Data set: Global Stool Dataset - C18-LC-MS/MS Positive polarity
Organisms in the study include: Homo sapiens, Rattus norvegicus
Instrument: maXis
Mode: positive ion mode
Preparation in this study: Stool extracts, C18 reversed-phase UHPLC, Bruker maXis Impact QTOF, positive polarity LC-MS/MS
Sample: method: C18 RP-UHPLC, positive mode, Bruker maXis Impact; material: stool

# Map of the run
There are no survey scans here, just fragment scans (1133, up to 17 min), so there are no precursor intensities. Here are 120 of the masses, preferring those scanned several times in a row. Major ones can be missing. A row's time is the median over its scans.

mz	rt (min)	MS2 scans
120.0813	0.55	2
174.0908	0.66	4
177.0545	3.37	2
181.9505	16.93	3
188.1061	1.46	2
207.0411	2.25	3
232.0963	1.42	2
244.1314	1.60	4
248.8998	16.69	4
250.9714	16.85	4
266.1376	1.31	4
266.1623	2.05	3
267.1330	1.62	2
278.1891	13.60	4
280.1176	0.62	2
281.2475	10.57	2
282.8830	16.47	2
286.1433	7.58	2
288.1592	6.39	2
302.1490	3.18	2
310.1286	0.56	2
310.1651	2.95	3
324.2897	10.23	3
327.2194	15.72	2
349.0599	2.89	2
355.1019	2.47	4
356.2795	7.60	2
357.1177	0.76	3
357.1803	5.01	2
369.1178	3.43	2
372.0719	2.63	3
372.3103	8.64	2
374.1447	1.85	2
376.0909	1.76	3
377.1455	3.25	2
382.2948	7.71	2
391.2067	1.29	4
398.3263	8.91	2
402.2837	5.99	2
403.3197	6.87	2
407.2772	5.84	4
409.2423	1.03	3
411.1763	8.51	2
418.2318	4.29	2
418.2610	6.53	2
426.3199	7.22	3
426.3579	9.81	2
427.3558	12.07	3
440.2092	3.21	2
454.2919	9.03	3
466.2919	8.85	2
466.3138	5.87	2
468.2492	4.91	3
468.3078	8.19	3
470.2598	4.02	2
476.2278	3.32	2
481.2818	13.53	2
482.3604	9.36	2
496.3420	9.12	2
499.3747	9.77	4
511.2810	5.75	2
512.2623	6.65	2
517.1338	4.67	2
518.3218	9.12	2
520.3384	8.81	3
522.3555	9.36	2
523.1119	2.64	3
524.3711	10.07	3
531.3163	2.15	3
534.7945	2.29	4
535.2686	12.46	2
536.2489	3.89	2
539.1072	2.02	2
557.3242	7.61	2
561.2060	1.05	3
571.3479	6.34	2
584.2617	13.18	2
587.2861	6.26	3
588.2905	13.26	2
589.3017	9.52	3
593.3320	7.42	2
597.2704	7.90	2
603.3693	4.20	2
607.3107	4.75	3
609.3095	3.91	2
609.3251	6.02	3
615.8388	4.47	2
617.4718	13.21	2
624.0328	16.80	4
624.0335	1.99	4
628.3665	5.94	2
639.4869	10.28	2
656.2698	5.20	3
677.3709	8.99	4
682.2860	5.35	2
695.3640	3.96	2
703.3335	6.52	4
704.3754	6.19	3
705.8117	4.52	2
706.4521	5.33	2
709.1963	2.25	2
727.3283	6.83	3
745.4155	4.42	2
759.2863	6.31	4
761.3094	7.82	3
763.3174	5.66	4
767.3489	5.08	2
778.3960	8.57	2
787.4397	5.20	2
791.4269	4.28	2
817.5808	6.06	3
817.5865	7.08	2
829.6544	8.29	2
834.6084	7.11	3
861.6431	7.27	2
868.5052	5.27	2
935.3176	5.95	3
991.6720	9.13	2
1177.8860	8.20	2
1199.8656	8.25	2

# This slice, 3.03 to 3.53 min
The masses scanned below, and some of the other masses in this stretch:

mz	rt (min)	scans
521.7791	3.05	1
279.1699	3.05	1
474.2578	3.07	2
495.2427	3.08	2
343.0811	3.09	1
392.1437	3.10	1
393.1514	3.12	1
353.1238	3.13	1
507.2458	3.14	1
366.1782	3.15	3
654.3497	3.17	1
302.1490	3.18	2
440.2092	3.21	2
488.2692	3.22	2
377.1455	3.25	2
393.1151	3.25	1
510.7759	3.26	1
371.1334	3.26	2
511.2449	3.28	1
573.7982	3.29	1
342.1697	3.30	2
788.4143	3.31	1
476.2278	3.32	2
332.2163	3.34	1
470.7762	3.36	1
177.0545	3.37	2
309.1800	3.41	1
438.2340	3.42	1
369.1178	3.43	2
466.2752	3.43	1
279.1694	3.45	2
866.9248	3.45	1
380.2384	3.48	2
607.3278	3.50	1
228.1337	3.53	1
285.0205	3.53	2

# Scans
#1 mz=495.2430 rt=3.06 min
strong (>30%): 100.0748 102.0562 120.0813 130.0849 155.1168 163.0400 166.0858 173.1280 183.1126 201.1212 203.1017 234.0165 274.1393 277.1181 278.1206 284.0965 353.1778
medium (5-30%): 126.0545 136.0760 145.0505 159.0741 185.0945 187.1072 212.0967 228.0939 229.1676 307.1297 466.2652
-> Ion C23H35N4O8+, likely [M+H]+ of C23H34N4O8; structure open. A better scan would help confirm this.
Ranked candidates for C23H34N4O8 [M+H]+: CC(C)C(N)C(=O)NC(C(=O)NC(CCC(=O)O)C(=O)NC(Cc1ccccc1)C(=O)O)C(C)O (in silico): 14%; none of these: 86%
Peak assignments: 307.1297: C15H19N2O5+; 277.1181: C14H17N2O4+; 274.1393: C11H20N3O5+; 203.1017: C8H15N2O4+; 187.1072: C8H15N2O3+; 183.1126: C9H15N2O2+; 173.1280: C8H17N2O2+; 166.0858: C9H12NO2+; 155.1168: C8H15N2O+; 145.0505: C7H5N4+; 136.0760: C8H10NO+; 126.0545: C6H8NO2+; 120.0813: C8H10N+; 100.0748: C5H10NO+

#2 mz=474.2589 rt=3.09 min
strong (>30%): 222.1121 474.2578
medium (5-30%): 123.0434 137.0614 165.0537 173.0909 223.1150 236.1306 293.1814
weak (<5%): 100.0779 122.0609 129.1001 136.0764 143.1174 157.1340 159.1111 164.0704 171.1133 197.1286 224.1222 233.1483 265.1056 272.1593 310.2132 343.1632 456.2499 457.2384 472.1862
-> Likely Di-dihydrocaffeoyl spermidine, O=C(CCc1ccc(O)c(O)c1)NCCCCNCCCNC(=O)CCc1ccc(O)c(O)c1 (C25H35N3O6, [M+H]+).
Ranked candidates for C25H35N3O6 [M+H]+: Di-dihydrocaffeoyl spermidine, O=C(CCc1ccc(O)c(O)c1)NCCCCNCCCNC(=O)CCc1ccc(O)c(O)c1: 79%; NCCCCN(CCCNC(=O)CCc1ccc(O)c(O)c1)C(=O)CCc1ccc(O)c(O)c1: 7%; NCCCNCCCCN(C(=O)CCc1ccc(O)c(O)c1)C(=O)CCc1ccc(O)c(O)c1: 4%; NCCCN(CCCCNC(=O)CCc1ccc(O)c(O)c1)C(=O)CCc1ccc(O)c(O)c1: 4%; none of these: 6%
Peak assignments: 474.2578: precursor; 456.2499: C25H34N3O5+; 343.1632: C19H23N2O4+; 272.1593: C12H22N3O4+; 236.1306: C16H16N2+•; 233.1483: C10H21N2O4+; 222.1121: C12H16NO3+ (piece *CCCNC(=O)CCc1ccc(O)c(O)c1); 173.0909: C7H13N2O3+; 165.0537: C9H9O3+ (piece *C(=O)CCc1ccc(O)c(O)c1); 123.0434: C7H7O2+ (piece *Cc1ccc(O)c(O)c1)

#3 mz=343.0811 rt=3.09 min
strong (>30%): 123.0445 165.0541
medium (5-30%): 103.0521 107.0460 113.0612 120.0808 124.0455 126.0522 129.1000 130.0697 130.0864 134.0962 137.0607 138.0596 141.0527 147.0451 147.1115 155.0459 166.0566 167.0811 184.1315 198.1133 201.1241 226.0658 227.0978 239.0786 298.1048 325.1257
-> Fragments with one fitting formula: 147.1115 C6H15N2O2+, 134.0962 C9H12N+, 130.0864 C6H12NO2+, 123.0445 C7H7O2+, 120.0808 C8H10N+.

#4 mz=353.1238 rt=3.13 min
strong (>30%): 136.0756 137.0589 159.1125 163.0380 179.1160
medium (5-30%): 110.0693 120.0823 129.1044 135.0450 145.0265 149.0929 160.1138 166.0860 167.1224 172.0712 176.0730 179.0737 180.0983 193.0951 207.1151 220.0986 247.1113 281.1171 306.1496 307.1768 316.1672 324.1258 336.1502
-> Best ion formula, uncertain: C18H17N4O4+.

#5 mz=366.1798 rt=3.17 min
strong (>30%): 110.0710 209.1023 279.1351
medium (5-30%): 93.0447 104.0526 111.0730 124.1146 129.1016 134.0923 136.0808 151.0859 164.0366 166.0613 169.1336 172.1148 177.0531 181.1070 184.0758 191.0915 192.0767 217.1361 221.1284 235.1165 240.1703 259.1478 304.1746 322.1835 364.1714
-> Fragments with one fitting formula: 169.1336 C9H17N2O+, 93.0447 C5H5N2+.

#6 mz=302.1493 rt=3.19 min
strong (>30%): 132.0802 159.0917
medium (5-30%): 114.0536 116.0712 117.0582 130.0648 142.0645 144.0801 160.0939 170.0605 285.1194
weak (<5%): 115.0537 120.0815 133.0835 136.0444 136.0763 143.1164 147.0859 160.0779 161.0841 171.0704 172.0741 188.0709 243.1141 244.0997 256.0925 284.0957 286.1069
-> Likely trp-pro, NC(Cc1c[nH]c2ccccc12)C(=O)N1CCCC1C(=O)O or a close isomer (C16H19N3O3, [M+H]+). Class: Carboxylic acids and derivatives.
Peak assignments: 170.0605: C11H8NO+; 159.0917: C10H11N2+; 144.0801: C10H10N+; 142.0645: C10H8N+; 132.0802: C9H10N+; 130.0648: C9H8N+; 116.0712: C5H10NO2+; 115.0537: C9H7+

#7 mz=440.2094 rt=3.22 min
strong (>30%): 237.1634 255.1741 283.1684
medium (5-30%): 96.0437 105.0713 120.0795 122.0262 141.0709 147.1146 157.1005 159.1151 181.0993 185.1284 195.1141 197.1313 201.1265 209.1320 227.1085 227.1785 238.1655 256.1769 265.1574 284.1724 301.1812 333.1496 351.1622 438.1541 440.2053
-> Fragments with one fitting formula: 157.1005 C12H13+.

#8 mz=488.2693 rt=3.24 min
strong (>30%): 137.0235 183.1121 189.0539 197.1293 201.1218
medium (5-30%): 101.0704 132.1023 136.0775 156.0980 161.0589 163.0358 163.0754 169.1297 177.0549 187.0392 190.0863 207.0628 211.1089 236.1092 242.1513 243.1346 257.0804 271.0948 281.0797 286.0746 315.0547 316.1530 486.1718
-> Ion C21H38N5O8+, likely [M+H]+ of C21H37N5O8; structure open. A better scan would help confirm this.
Peak assignments: 316.1530: C18H22NO4+; 243.1346: C11H19N2O4+; 211.1089: C13H13N3+•; 207.0628: C9H9N3O3+•; 190.0863: C11H12NO2+; 189.0539: C11H9O3+; 187.0392: C11H7O3+; 183.1121: C9H15N2O2+; 177.0549: C10H9O3+; 163.0754: C10H11O2+; 161.0589: C10H9O2+; 137.0235: C7H5O3+; 132.1023: C6H14NO2+; 101.0704: C4H9N2O+

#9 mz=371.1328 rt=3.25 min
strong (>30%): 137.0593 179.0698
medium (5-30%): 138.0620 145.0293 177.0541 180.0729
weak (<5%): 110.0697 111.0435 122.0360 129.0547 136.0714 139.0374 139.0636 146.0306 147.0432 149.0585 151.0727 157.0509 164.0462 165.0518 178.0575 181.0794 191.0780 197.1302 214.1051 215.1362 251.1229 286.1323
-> Ion C17H23O9+, likely [M+H]+ of C17H22O9; structure open.
Peak assignments: 179.0698: C10H11O3+; 177.0541: C10H9O3+; 137.0593: C8H9O2+; 111.0435: C6H7O2+

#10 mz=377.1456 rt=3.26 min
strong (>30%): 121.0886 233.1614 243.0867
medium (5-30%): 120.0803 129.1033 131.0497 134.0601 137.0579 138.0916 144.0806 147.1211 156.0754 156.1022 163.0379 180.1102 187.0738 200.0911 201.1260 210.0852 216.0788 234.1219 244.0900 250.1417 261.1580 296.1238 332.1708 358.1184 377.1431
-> [M+H]+ of C17H20N4O6; best candidate, uncertain: Riboflavin, Cc1cc2nc3c(=O)[nH]c(=O)nc-3n(CC(O)C(O)C(O)CO)c2cc1C.
Ranked candidates for C17H20N4O6 [M+H]+: Riboflavin, Cc1cc2nc3c(=O)[nH]c(=O)nc-3n(CC(O)C(O)C(O)CO)c2cc1C: 56%; none of these: 44%
Peak assignments: 377.1431: precursor; 296.1238: C13H18N3O5+; 261.1580: C15H21N2O2+; 234.1219: C12H16N3O2+; 216.0788: C16H10N+; 201.1260: C14H17O+; 200.0911: C9H14NO4+; 163.0379: C9H7O3+; 156.1022: C8H14NO2+; 156.0754: C6H10N3O2+; 144.0806: C10H10N+; 138.0916: C8H12NO+; 137.0579: C6H7N3O+•; 134.0601: C8H8NO+; 131.0497: C9H7O+; 121.0886: C8H11N+•; 120.0803: C8H10N+

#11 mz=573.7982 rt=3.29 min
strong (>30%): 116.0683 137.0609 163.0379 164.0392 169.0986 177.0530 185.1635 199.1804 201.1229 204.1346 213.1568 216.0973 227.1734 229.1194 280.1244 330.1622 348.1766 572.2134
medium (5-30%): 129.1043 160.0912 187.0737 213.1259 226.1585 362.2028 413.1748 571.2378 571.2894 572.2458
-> Not annotated.

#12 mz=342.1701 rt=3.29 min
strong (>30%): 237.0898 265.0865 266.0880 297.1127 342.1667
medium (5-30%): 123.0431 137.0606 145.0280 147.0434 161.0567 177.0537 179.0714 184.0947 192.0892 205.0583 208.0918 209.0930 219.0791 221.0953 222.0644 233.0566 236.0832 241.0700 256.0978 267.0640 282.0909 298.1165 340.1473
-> The ion is C20H24NO4+.

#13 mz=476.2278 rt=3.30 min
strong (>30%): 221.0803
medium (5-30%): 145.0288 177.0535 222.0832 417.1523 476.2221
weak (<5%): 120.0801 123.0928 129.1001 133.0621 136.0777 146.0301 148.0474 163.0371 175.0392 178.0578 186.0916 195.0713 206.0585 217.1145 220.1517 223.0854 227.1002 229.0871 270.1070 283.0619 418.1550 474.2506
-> Best ion formula, uncertain: C25H34NO8+.
Peak assignments: 476.2221: precursor; 417.1523: C22H25O8+; 221.0803: C12H13O4+; 177.0535: C10H9O3+; 145.0288: C9H5O2+

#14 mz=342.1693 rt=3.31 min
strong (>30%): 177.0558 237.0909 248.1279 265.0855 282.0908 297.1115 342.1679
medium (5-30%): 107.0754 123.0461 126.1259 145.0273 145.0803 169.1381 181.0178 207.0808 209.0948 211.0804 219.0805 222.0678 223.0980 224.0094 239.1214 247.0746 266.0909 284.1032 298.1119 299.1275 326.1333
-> The ion is C20H24NO4+. Class: Aporphines.
Peak assignments: 342.1679: precursor; 299.1275: C18H19O4+; 297.1115: C18H17O4+; 284.1032: C17H16O4+•; 265.0855: C17H13O3+; 248.1279: C14H18NO3+; 247.0746: C17H11O2+; 237.0909: C16H13O2+; 223.0980: C15H13NO+•; 222.0678: C15H10O2+•; 209.0948: C15H13O+; 207.0808: C15H11O+; 177.0558: C13H7N+•; 145.0273: C9H5O2+

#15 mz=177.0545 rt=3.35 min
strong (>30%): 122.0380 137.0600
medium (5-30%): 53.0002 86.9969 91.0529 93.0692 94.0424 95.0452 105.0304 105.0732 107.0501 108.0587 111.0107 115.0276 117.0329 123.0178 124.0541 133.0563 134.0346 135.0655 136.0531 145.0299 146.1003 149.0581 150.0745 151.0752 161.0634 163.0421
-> The ion is C10H9O3+. May be an in-source fragment.

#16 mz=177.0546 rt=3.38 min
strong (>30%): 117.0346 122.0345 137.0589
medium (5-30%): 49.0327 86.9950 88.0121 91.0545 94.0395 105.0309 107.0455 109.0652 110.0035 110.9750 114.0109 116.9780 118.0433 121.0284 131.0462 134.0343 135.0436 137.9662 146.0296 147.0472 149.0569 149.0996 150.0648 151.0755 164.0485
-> The ion is C10H9O3+.

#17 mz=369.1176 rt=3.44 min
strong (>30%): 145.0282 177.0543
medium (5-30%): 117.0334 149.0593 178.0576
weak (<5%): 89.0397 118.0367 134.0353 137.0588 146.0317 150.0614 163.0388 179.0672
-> [M+H]+ of C17H20O9; best candidate, uncertain: 3-O-Feruloylquinic acid, COc1cc(C=CC(=O)OC2CC(O)(C(=O)O)CC(O)C2O)ccc1O. Class: Organooxygen compounds.
Ranked candidates for C17H20O9 [M+H]+: 3-O-Feruloylquinic acid, COc1cc(C=CC(=O)OC2CC(O)(C(=O)O)CC(O)C2O)ccc1O: 69%; COc1ccc(C=CC(=O)OC2CC(O)(C(=O)O)CC(O)C2O)cc1O: 8%; 4-Feruloylquinic acid, COc1cc(C=CC(=O)OC2C(O)CC(O)(C(=O)O)CC2O)ccc1O: 4%; none of these: 19%
Peak assignments: 177.0543: C10H9O3+; 149.0593: C9H9O2+; 145.0282: C9H5O2+; 117.0334: C8H5O+

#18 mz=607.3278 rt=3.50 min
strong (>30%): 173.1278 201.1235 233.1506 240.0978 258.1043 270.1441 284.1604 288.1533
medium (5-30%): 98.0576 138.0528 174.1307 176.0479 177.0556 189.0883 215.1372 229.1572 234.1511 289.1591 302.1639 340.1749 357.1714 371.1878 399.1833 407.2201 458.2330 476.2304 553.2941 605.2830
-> Ion C25H47N6O11+, likely [M+H]+ of C25H46N6O11; structure open.
Peak assignments: 458.2330: C17H36N3O11+; 357.1714: C10H25N6O8+; 340.1749: C17H26NO6+; 302.1639: C20H20N3+; 284.1604: C13H22N3O4+; 270.1441: C12H20N3O4+; 258.1043: C5H16N5O7+; 240.0978: C10H14N3O4+; 233.1506: C11H17N6+; 229.1572: C16H21O+; 201.1235: C9H17N2O3+; 189.0883: C8H9N6+; 173.1278: C8H17N2O2+

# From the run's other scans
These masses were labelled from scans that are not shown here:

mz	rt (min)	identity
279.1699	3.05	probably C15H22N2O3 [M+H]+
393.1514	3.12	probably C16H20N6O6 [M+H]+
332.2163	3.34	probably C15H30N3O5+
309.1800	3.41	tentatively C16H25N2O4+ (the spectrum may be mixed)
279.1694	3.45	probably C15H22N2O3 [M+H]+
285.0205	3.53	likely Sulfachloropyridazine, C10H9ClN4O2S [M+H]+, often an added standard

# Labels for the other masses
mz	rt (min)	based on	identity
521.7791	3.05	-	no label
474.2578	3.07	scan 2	likely Di-dihydrocaffeoyl spermidine, C25H35N3O6 [M+H]+
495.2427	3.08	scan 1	probably C23H34N4O8 [M+H]+
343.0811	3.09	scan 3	no label
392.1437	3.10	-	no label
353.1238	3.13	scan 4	tentatively C18H17N4O4+
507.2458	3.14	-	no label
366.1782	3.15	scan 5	no label
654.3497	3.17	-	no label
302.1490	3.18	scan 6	likely trp-pro or an isomer, C16H19N3O3 [M+H]+
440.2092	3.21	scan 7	no label
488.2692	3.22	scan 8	probably C21H37N5O8 [M+H]+
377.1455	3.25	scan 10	tentatively Riboflavin, C17H20N4O6 [M+H]+
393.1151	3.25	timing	probably [M+Na]+ of the molecule that gives 371.1334 (C17H22O9)
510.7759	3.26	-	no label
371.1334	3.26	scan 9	probably C17H22O9 [M+H]+
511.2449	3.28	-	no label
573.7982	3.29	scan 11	no label
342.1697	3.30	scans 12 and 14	probably C20H24NO4+
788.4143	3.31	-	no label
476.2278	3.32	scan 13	tentatively C25H34NO8+
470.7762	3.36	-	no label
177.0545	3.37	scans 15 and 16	probably C10H9O3+
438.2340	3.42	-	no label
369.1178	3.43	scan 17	tentatively 3-O-Feruloylquinic acid, C17H20O9 [M+H]+
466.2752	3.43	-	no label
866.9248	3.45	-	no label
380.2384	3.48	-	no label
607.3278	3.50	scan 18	probably C25H46N6O11 [M+H]+
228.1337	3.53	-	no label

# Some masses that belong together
- At 3.26 min, 2 masses probably come from one molecule, C17H22O9: 371.1334 [M+H]+ and 393.1151 [M+Na]+.